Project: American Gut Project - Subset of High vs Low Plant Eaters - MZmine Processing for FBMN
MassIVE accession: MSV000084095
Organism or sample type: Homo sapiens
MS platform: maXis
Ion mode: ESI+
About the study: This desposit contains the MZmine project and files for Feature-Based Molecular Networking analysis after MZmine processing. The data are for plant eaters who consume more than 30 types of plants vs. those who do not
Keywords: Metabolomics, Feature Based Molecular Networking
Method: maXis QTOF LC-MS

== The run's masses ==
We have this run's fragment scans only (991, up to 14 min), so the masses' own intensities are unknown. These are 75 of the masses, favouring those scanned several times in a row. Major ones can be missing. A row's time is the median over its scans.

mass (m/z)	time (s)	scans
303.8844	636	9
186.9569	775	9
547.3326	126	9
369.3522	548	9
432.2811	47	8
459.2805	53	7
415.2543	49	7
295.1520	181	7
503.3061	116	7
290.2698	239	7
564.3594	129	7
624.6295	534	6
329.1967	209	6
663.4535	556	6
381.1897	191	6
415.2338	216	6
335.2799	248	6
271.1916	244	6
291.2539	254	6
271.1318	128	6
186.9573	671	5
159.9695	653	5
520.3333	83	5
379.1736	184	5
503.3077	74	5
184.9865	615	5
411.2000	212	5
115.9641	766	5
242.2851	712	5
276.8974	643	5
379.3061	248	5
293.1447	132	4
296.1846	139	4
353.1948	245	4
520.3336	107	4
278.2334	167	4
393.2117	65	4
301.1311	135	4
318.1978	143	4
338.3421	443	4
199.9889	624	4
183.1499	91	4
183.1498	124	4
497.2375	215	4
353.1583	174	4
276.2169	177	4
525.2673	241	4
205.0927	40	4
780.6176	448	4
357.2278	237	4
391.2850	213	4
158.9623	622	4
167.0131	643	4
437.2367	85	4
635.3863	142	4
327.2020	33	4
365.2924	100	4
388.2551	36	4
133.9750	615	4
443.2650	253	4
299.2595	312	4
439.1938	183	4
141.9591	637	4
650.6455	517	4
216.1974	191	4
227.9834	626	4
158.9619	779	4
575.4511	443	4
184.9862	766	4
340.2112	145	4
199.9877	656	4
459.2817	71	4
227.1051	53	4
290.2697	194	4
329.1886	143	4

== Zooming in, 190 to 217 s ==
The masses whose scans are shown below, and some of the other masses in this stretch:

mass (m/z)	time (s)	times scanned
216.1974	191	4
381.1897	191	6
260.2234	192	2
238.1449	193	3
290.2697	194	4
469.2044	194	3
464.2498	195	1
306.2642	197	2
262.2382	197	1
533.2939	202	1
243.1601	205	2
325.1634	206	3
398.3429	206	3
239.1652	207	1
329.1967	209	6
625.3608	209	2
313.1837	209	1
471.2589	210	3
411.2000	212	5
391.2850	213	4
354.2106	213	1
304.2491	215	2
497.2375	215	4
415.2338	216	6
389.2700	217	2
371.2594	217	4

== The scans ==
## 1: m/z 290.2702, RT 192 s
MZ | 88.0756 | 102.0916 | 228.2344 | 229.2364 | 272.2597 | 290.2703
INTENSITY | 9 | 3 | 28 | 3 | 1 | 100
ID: Ion formula probably C16H36NO3+. This scan alone may not settle the call.

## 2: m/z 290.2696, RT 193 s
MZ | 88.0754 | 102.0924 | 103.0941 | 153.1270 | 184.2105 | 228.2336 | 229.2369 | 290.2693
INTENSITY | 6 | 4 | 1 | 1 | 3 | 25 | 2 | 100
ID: Ion formula probably C16H36NO3+. This scan alone may not settle the call.

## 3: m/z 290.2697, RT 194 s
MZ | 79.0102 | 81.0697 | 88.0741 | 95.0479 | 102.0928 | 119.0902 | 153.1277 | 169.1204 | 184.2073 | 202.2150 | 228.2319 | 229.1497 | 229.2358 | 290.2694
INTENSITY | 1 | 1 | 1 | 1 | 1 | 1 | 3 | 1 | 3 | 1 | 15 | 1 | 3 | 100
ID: Ion formula probably C16H36NO3+. This scan alone may not settle the call.
Fragment ions:
290.2694 C16H36NO3+ precursor
228.2319 C14H30NO+ (C2H6O2 lost)
153.1277 C10H17O+
81.0697 C6H9+
Ranked candidates for C16H32O3 [M+NH4]+:
14% 16-hydroxypalmitic acid, O=C(O)CCCCCCCCCCCCCCCO
86% other

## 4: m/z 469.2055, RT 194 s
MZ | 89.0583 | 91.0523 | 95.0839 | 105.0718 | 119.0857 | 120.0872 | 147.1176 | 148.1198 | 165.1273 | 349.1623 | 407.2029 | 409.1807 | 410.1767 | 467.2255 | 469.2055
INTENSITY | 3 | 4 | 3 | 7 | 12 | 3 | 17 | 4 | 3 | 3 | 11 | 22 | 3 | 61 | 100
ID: Ion formula probably C21H34NaO10+. This ion alone may not settle the call.

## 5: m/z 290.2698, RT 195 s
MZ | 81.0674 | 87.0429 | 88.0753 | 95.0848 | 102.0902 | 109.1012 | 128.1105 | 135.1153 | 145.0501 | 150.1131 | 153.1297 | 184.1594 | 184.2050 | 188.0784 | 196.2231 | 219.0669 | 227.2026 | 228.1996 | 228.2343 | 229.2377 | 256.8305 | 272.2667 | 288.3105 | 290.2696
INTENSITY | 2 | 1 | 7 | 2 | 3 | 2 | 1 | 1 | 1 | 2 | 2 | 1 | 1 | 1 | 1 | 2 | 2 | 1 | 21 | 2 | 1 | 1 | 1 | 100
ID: Ion formula probably C16H36NO3+. This scan alone may not settle the call.

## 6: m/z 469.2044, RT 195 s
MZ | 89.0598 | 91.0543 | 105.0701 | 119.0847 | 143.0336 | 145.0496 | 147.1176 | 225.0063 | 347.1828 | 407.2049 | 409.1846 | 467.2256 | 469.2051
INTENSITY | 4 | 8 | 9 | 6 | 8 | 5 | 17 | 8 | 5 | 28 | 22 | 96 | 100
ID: Ion formula probably C21H34NaO10+. This ion alone may not settle the call.

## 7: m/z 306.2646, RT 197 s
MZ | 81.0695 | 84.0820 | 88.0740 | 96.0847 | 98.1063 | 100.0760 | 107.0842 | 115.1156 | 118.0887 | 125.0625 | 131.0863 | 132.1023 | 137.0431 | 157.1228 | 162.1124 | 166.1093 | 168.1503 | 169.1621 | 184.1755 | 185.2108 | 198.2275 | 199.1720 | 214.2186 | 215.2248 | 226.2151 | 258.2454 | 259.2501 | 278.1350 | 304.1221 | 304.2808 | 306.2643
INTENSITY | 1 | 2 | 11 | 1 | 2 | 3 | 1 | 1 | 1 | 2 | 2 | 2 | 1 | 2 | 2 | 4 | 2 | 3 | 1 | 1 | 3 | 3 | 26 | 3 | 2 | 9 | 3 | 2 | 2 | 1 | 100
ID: Ion formula probably C16H36NO4+. This scan alone may not settle the call.

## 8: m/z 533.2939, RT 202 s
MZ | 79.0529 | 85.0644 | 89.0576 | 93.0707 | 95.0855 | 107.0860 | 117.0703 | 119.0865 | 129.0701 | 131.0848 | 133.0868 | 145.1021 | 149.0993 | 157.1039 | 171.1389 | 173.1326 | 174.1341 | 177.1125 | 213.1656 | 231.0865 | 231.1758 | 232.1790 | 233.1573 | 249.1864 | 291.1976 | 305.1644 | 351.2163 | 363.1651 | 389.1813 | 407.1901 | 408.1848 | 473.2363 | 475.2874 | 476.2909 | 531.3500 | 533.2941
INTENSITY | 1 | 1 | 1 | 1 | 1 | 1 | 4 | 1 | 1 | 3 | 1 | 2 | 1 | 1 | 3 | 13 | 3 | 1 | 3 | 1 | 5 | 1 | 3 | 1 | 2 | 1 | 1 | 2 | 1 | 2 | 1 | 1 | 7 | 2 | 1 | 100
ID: Fragments with one fitting formula: 173.1326 C13H17+, 131.0848 C10H11+, 129.0701 C10H9+, 117.0703 C9H9+, 93.0707 C7H9+.

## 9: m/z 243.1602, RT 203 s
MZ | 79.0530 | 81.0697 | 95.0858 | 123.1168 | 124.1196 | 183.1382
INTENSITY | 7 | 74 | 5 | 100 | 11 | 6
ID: C13H23O4+; most likely C13H22O4 as [M+H]+. No structure assigned.
Fragment ions:
183.1382 C11H19O2+ (C2H4O2 lost)
123.1168 C9H15+ (C4H8O4 lost)
95.0858 C7H11+ (C6H12O4 lost)
81.0697 C6H9+ (C7H14O4 lost)

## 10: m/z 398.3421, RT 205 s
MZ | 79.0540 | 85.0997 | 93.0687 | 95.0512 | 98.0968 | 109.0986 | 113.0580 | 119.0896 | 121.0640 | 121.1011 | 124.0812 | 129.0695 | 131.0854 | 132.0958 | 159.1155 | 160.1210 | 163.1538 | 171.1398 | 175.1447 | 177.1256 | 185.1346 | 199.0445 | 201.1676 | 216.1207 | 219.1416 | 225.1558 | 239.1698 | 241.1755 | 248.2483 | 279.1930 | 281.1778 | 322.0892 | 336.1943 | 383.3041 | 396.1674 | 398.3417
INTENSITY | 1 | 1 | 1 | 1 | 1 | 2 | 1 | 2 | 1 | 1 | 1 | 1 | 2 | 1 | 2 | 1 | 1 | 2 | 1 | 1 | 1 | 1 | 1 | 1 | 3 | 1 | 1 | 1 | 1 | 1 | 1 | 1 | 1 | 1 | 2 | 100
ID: Ion formula probably C27H44NO+. This scan alone may not settle the call.

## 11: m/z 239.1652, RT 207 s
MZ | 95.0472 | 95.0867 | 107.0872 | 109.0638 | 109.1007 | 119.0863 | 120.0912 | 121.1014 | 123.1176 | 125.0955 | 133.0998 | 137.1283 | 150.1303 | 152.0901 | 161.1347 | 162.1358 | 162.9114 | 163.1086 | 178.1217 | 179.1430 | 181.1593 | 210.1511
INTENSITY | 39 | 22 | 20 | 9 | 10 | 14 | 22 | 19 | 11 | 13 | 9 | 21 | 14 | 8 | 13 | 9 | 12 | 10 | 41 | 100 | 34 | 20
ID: Ion formula probably C14H23O3+. May be an in-source fragment.

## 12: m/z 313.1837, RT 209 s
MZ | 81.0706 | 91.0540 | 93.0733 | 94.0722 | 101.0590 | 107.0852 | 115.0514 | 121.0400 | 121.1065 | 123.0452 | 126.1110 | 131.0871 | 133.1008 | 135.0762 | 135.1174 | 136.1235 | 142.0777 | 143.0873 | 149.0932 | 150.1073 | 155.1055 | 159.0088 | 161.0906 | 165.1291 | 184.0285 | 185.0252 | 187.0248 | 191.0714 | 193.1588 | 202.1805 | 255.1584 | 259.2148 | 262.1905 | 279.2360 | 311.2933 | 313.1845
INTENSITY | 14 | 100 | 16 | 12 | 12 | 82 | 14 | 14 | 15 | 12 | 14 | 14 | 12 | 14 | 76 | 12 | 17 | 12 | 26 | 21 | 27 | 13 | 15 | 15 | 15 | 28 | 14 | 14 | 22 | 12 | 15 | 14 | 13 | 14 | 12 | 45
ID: Ion formula probably C17H29O3S+.

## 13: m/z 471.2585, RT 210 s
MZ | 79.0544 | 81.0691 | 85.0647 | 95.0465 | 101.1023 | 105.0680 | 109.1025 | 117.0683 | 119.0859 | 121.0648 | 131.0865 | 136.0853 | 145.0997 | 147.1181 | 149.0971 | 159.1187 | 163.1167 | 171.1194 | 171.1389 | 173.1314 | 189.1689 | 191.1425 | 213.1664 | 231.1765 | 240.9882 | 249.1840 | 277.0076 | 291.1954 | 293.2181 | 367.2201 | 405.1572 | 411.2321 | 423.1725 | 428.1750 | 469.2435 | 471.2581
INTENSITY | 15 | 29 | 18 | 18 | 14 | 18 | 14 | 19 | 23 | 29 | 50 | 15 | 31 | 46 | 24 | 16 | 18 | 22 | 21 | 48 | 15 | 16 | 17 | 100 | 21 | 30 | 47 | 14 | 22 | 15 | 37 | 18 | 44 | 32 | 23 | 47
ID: Ion formula probably C24H39O9+. This scan alone may not settle the call.

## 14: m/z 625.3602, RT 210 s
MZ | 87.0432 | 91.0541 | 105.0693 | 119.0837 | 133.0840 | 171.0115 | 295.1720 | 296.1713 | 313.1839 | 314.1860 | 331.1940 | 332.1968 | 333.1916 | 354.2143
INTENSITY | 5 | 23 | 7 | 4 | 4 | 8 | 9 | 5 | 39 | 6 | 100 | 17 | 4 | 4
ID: Ion formula probably C34H57O6S2+. Likely class: Benzene and substituted derivatives.
Fragment ions:
333.1916 C17H33O2S2+
331.1940 C17H31O4S+
313.1839 C17H29O3S+
295.1720 C17H27O2S+
171.0115 C7H7O3S+
105.0693 C8H9+
91.0541 C7H7+
87.0432 C4H7O2+

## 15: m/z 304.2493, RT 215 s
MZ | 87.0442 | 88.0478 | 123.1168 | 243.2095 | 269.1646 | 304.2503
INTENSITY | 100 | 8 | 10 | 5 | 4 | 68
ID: Fragments with one fitting formula: 87.0442 C4H7O2+. Ranked ion formulas (unconfirmed): C16H34NO4+ 0.32.

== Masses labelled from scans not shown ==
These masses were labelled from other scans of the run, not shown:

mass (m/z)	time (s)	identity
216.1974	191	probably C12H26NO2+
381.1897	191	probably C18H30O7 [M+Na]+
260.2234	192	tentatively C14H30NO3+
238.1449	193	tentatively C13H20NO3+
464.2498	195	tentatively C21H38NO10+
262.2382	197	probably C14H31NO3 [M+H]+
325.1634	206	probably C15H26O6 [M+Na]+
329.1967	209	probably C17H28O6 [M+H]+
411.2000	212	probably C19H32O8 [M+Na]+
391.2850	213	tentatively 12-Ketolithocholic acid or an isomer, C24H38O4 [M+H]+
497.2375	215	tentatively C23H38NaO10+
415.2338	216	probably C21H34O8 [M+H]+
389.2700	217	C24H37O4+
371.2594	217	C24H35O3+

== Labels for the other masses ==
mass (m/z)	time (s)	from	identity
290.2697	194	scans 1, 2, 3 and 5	tentatively C16H36NO3+
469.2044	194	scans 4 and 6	tentatively C21H34NaO10+
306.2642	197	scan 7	tentatively C16H36NO4+
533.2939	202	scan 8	not assigned
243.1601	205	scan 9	probably C13H22O4 [M+H]+
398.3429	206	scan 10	tentatively C27H44NO+
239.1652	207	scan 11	tentatively C14H23O3+
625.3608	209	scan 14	tentatively C34H57O6S2+
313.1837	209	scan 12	tentatively C17H29O3S+
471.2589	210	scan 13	tentatively C24H39O9+
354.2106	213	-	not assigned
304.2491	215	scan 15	not assigned